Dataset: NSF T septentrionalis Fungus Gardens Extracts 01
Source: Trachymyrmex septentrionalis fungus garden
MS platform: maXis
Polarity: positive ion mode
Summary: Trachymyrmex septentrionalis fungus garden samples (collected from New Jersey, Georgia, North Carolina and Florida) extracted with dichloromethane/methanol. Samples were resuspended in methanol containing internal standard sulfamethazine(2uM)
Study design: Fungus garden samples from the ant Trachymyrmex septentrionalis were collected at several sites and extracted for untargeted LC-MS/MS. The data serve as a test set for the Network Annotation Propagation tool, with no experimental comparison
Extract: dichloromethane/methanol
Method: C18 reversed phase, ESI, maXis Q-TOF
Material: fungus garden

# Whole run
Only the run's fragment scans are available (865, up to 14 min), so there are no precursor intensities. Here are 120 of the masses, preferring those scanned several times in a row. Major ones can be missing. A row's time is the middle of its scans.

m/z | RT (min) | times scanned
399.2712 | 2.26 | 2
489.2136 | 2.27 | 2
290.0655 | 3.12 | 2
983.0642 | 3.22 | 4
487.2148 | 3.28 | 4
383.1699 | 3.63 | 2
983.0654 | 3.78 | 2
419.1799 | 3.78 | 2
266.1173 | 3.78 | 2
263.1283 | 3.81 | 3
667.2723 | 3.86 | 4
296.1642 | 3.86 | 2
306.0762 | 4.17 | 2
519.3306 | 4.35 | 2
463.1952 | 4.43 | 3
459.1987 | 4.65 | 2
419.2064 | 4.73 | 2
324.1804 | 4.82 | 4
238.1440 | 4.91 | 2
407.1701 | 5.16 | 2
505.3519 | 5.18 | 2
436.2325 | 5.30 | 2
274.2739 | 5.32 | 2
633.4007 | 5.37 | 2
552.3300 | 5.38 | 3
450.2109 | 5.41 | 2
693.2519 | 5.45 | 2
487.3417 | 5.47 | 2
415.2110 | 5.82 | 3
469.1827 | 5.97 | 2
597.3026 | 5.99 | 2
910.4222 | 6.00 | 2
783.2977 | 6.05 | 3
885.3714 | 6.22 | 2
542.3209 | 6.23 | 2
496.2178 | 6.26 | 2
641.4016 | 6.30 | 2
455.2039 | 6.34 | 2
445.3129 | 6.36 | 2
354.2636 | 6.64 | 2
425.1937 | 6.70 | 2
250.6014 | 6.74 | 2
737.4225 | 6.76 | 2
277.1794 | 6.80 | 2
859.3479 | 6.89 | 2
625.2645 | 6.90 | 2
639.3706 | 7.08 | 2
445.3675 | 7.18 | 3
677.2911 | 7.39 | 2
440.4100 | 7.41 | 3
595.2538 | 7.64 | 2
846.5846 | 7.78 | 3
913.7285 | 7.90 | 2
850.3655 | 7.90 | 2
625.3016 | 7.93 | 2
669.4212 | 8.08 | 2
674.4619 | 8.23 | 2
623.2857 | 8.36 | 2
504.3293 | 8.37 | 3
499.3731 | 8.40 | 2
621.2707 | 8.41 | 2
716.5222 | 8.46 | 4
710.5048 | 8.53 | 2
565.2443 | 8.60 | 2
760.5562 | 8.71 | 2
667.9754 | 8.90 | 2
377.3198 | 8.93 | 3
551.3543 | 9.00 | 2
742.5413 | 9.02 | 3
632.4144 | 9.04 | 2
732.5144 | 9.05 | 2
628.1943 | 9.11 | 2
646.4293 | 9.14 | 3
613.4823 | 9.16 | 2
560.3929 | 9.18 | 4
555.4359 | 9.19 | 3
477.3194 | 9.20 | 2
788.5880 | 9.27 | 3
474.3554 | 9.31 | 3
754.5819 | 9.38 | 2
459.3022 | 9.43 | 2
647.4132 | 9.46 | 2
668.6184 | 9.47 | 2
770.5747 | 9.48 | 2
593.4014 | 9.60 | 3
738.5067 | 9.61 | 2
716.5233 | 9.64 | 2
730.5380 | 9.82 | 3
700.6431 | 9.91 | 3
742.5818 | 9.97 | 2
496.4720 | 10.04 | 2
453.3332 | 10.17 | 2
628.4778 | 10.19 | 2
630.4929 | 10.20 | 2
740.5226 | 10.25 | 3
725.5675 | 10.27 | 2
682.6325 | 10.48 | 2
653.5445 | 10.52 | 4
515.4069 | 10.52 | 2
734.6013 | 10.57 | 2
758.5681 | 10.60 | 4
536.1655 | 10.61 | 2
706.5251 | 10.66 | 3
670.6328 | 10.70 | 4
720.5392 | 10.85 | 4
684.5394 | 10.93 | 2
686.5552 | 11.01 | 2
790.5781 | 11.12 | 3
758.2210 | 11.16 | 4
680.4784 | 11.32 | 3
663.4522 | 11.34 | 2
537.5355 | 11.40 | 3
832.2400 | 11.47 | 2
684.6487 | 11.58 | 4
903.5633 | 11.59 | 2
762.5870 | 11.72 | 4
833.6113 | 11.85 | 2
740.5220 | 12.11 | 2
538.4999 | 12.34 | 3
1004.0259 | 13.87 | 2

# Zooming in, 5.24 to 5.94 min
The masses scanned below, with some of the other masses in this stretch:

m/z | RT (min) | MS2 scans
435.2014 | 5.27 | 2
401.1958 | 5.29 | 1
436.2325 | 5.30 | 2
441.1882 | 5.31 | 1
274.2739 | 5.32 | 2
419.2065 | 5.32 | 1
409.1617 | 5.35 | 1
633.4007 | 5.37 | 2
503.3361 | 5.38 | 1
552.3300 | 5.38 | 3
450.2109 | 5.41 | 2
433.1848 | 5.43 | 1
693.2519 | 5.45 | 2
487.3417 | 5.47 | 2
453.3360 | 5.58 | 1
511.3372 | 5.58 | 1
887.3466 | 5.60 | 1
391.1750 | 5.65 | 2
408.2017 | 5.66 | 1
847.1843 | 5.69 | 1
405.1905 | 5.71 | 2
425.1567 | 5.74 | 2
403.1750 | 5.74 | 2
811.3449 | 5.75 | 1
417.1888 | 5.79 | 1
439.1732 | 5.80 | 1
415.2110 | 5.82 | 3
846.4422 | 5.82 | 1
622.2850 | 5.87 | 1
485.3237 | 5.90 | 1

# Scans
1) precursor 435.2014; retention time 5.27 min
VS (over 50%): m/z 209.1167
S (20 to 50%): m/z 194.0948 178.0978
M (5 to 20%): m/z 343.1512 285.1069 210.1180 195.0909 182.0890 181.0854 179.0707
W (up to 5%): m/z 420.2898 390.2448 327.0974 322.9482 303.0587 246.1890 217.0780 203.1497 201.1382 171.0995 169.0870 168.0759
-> C23H31O8+; most likely C23H30O8 as [M+H]+. No structure assigned. A better scan would help confirm this.
Assigned peaks:
  178.0978 = C11H14O2+•
  179.0707 = C10H11O3+
  181.0854 = C10H13O3+
  209.1167 = C12H17O3+

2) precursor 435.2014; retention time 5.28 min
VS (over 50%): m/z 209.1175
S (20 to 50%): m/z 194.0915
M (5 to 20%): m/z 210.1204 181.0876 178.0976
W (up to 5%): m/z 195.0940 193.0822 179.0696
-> Ion formula probably C23H31O8+. A better scan would help confirm this.
Assigned peaks:
  179.0696 = C10H11O3+
  209.1175 = C12H17O3+

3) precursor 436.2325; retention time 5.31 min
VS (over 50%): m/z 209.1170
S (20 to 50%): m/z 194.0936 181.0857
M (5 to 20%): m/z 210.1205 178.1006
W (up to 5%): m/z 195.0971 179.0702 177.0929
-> C23H34NO7+; most likely C23H30O7 as [M+NH4]+. No structure assigned.
Ranked candidates for C23H30O7 [M+NH4]+:
  COc1cc(CC(C)Oc2c(OC)cc(C=CCO)cc2OC)cc(OC)c1OC: 0.15
  none of these: 0.85
Assigned peaks:
  181.0857 = C10H13O3+
  194.0936 = C11H14O3+•
  209.1170 = C12H17O3+

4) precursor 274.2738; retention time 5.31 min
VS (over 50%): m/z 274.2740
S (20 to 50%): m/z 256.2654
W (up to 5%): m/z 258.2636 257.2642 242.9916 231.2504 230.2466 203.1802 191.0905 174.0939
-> Composition C16H36NO2+; not identified further. A better scan would help confirm this.

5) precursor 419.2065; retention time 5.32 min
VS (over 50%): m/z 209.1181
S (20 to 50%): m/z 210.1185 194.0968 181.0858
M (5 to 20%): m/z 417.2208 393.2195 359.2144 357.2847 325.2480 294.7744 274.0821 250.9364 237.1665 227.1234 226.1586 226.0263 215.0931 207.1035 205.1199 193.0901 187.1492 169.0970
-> Elutes with scan 3, and the two masses fit one molecule, C23H30O7, as [M+NH4]+ there and [M+H]+ here. The ion is then C23H31O7+.

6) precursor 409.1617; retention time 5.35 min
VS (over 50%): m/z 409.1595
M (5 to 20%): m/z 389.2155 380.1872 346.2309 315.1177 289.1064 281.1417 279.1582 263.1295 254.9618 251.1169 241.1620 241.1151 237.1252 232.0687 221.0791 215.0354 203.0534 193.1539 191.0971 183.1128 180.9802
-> Ion formula probably C22H26NaO6+. A better scan would help confirm this.

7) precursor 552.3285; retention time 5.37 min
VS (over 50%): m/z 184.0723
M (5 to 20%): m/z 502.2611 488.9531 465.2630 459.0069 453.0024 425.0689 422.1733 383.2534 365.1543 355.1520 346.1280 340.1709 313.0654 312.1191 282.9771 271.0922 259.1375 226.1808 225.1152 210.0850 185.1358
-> Ion formula probably C26H51NO9P+.
Assigned peaks:
  184.0723 = C5H15NO4P+
  225.1152 = C15H15NO+•
  226.1808 = C13H24NO2+
  312.1191 = C11H23NO7P+
  355.1520 = C14H28O8P+ (C12H23NO lost)

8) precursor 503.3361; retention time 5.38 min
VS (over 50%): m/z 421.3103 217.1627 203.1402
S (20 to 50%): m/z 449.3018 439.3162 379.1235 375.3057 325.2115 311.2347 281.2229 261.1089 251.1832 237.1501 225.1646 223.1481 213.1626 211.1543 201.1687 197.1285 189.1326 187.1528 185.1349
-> Composition C30H47O6+; not identified further. A better scan would help confirm this. Much of the strong signal is not assigned to this ion.

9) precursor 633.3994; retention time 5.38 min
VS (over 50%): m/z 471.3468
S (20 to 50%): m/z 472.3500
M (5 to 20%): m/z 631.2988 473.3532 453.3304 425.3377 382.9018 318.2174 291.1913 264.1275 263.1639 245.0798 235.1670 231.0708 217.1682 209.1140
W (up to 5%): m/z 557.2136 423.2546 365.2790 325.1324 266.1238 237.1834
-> C36H57O9+; most likely C36H56O9 as [M+H]+. No structure assigned. A better scan would help confirm this.
Assigned peaks:
  231.0708 = C6H15O9+
  245.0798 = C14H13O4+
  263.1639 = C16H23O3+
  471.3468 = C30H47O4+ (C6H10O5 lost)

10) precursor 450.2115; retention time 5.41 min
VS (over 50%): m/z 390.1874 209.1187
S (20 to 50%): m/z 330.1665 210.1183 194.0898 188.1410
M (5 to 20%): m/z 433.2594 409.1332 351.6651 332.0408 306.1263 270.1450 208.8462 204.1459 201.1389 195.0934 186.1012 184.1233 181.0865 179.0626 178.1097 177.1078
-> Composition C23H32NO8+; not identified further. This ion alone may not settle the call.
Assigned peaks:
  181.0865 = C10H13O3+
  209.1187 = C15H15N+•
  270.1450 = C14H22O5+•
  330.1665 = C16H26O7+•

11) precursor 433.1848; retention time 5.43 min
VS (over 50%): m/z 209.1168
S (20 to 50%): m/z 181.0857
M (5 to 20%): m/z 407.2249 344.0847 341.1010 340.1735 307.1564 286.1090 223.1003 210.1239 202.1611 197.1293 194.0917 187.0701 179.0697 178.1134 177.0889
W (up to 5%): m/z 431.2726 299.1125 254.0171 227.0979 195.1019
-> C23H29O8+; most likely C23H28O8 as [M+H]+. No structure assigned.
Assigned peaks:
  179.0697 = C10H11O3+
  181.0857 = C10H13O3+
  195.1019 = C11H15O3+
  209.1168 = C12H17O3+
  299.1125 = C14H19O7+ (C9H10O lost)

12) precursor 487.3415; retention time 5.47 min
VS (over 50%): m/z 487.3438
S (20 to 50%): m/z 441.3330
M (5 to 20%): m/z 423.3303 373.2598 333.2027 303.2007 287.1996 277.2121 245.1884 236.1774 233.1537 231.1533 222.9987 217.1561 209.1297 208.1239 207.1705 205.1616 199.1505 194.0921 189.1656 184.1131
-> Composition C30H47O5+; not identified further. A better scan would help confirm this.

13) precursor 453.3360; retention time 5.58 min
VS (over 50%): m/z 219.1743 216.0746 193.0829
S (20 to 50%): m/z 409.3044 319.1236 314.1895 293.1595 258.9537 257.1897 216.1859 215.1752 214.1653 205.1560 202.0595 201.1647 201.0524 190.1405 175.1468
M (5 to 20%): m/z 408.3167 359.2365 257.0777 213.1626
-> Ion formula probably C30H45O3+. Much of the strong signal is not assigned to this ion.

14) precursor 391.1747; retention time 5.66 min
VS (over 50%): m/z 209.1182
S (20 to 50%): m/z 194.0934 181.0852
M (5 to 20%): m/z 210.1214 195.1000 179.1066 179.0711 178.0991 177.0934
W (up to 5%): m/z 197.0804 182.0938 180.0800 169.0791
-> Ion formula probably C21H27O7+. A better scan would help confirm this.

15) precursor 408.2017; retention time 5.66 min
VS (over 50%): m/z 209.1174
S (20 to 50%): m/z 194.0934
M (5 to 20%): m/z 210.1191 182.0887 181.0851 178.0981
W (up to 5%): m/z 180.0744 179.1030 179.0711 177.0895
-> C21H30NO7+; most likely C21H26O7 as [M+NH4]+. No structure assigned. Class: Benzene and substituted derivatives.
Ranked candidates for C21H26O7 [M+NH4]+:
  COc1cc(CC(C)Oc2c(OC)cc(C=O)cc2OC)cc(OC)c1OC: 0.39
  COC(=O)c1ccc(OC(C)Cc2cc(OC)c(OC)c(OC)c2)c(OC)c1 (in silico): 0.03
  none of these: 0.58
Assigned peaks:
  181.0851 = C10H13O3+
  194.0934 = C11H14O3+•
  209.1174 = C12H17O3+ (C9H13NO4 lost)

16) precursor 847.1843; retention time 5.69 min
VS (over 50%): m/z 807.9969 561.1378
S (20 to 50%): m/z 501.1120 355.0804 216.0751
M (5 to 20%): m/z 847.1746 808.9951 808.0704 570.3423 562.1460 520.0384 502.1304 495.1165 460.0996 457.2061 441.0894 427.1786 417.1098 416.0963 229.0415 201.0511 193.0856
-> [M+Na]+ of C43H36O17; a weak lead is CC(=O)OC1C(COC(=O)C=Cc2ccc(O)cc2)OC(Oc2c(-c3ccc(O)cc3)oc3cc(O)cc(O)c3c2=O)C(OC(=O)C=Cc2ccc(O)cc2)C1OC(C)=O or something close to it. A better scan would help confirm this.
Ranked candidates for C43H36O17 [M+Na]+:
  CC(=O)OC1C(COC(=O)C=Cc2ccc(O)cc2)OC(Oc2c(-c3ccc(O)cc3)oc3cc(O)cc(O)c3c2=O)C(OC(=O)C=Cc2ccc(O)cc2)C1OC(C)=O: 0.27
  CC(=O)OC1C(Oc2c(-c3ccc(O)cc3)oc3cc(O)cc(O)c3c2=O)OC(COC(=O)C=Cc2ccc(O)cc2)C(OC(=O)C=Cc2ccc(O)cc2)C1OC(C)=O: 0.10
  CC(=O)OCC1OC(Oc2c(-c3ccc(O)cc3)oc3cc(O)cc(O)c3c2=O)C(OC(=O)C=Cc2ccc(O)cc2)C(OC(C)=O)C1OC(=O)C=Cc1ccc(O)cc1: 0.09
  none of these: 0.54
Assigned peaks:
  193.0856 = C11H13O3+
  201.0511 = C10H10NaO3+
  216.0751 = C11H13NaO3+•
  355.0804 = C19H15O7+
  416.0963 = C17H20O12+•
  460.0996 = C22H20O11+•
  847.1746 = precursor

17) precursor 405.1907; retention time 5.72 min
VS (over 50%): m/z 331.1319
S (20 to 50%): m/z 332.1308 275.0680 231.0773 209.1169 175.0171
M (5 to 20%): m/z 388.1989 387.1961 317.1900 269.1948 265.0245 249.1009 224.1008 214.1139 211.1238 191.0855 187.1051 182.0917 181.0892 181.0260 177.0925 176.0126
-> Composition C22H29O7+; not identified further. A better scan would help confirm this.

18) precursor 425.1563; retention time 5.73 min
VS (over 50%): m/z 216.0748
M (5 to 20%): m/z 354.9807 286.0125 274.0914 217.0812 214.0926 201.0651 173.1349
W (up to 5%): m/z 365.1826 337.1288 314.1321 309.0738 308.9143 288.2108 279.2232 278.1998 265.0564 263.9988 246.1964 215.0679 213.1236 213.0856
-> Ion formula probably C22H26NaO7+.
Ranked candidates for C22H26O7 [M+Na]+:
  C=CCc1cc(OC)c(OC(C)C(O)c2cc(OC)c3c(c2)OCO3)c(OC)c1: 0.04
  CC=Cc1cc(OC)c(OC(C)C(O)c2cc(OC)c3c(c2)OCO3)c(OC)c1: 0.03
  CC=Cc1cc(OC)c(OC(C)C(=O)c2cc(OC)c(O)c(OC)c2)c(OC)c1: 0.03
  none of these: 0.90
Assigned peaks:
  215.0679 = C11H12NaO3+
  216.0748 = C11H13NaO3+•
  309.0738 = C16H14NaO5+ (C6H12O2 lost)

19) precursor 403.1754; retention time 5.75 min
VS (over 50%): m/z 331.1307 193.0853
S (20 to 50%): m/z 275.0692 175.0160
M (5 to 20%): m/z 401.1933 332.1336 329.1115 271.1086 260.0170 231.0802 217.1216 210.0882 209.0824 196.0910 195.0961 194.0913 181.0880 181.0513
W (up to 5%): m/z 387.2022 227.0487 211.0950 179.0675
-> Ion formula probably C22H27O7+. This ion alone may not settle the call.

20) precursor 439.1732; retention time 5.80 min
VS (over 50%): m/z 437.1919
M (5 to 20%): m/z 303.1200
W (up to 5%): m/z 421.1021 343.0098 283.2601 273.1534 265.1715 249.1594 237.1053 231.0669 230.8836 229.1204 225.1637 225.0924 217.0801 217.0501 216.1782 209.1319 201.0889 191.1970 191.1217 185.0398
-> Composition C23H28NaO7+; not identified further. This ion alone may not settle the call. Much of the strong signal is not assigned to this ion.

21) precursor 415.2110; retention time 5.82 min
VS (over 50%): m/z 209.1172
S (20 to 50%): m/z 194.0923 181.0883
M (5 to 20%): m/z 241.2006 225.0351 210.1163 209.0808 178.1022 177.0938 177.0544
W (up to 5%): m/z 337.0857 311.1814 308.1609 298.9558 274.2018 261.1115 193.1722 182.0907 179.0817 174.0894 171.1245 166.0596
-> C24H31O6+; most likely C24H30O6 as [M+H]+. No structure assigned.
Assigned peaks:
  177.0544 = C10H9O3+
  209.0808 = C11H13O4+
  209.1172 = C12H17O3+
  261.1115 = C15H17O4+ (C9H14O2 lost)

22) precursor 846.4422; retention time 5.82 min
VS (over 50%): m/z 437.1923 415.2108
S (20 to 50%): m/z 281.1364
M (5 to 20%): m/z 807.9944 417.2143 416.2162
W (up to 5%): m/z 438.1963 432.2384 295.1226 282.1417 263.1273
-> Elutes with scan 21, and together they fit one molecule, C24H30O6, as [M+H]+ there and [2M+NH4]+ here. The ion is then C48H64NO12+.

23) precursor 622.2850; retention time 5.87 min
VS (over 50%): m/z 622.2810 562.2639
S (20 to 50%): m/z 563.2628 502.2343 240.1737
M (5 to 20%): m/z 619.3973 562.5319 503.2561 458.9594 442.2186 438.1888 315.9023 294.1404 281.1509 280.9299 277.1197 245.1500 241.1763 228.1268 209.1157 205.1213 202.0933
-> Ion formula probably C29H45NNaO12+. A better scan would help confirm this.
Assigned peaks:
  205.1213 = C13H17O2+
  240.1737 = C17H22N+
  241.1763 = C12H26NaO3+
  245.1500 = C14H22NaO2+
  277.1197 = C17H18NaO2+
  281.1509 = C17H22NaO2+
  294.1404 = C23H18+•
  438.1888 = C22H30O9+•
  442.2186 = C23H33NNaO6+ (C6H12O6 lost)
  622.2810 = precursor

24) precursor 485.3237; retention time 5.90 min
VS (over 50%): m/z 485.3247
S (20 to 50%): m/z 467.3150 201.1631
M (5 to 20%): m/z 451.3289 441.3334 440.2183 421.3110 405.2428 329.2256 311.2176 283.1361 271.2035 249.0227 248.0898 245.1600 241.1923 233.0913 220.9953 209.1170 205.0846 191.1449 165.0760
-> Ion formula probably C30H45O5+. A better scan would help confirm this.

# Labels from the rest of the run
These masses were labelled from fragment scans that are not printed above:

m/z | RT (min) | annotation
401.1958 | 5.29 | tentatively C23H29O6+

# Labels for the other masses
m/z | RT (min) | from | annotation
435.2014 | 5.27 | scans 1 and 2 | probably C23H30O8 [M+H]+
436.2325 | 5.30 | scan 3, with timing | probably [M+NH4]+ of the molecule that gives 419.2065 (C23H30O7)
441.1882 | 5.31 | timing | probably [M+Na]+ of the molecule that gives 419.2065 (C23H30O7)
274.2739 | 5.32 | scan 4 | probably C16H36NO2+
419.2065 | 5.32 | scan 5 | probably C23H30O7 [M+H]+
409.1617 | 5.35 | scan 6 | tentatively C22H26NaO6+
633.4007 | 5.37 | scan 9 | probably C36H56O9 [M+H]+
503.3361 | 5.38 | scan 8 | probably C30H47O6+ (the spectrum may be mixed)
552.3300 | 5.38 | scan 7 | tentatively C26H51NO9P+
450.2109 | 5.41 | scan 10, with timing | probably [M+NH4]+ of the molecule that gives 433.1848 (C23H28O8)
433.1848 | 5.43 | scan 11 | probably C23H28O8 [M+H]+
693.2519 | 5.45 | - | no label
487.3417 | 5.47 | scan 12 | probably C30H47O5+
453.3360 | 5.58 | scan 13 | tentatively C30H45O3+ (the spectrum may be mixed)
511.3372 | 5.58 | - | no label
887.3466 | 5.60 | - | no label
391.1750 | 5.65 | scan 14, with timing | probably [M+H]+ of the molecule that gives 408.2017 (C21H26O7)
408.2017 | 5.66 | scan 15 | probably C21H26O7 [M+NH4]+
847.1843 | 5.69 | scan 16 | tentatively CC(=O)OC1C(COC(=O)C=Cc2ccc(O)cc2)OC(Oc2c(-c3ccc(O)cc3)oc3cc(O)cc(O)c3c2=O)C(OC(=O)C=Cc2ccc(O)cc2)C1OC(C)=O or an isomer, C43H36O17 [M+Na]+
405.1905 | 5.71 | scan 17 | probably C22H29O7+
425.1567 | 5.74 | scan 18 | tentatively C22H26NaO7+
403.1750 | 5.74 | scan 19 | tentatively C22H27O7+
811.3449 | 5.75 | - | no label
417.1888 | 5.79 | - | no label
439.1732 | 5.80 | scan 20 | probably C23H28NaO7+ (the spectrum may be mixed)
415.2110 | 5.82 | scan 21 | probably C24H30O6 [M+H]+
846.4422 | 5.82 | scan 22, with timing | probably [2M+NH4]+ of the molecule that gives 415.2110 (C24H30O6)
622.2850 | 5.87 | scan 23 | tentatively C29H45NNaO12+
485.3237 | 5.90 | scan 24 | tentatively C30H45O5+

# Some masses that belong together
- At 5.32 min, 3 masses probably come from one molecule, C23H30O7: 419.2065 [M+H]+, 441.1882 [M+Na]+ and 436.2325 [M+NH4]+.
- At 5.43 min, 2 masses probably come from one molecule, C23H28O8: 433.1848 [M+H]+ and 450.2109 [M+NH4]+.
- At 5.66 min, 2 masses probably come from one molecule, C21H26O7: 408.2017 [M+NH4]+ and 391.1750 [M+H]+.
- At 5.82 min, 2 masses probably come from one molecule, C24H30O6: 415.2110 [M+H]+ and 846.4422 [2M+NH4]+.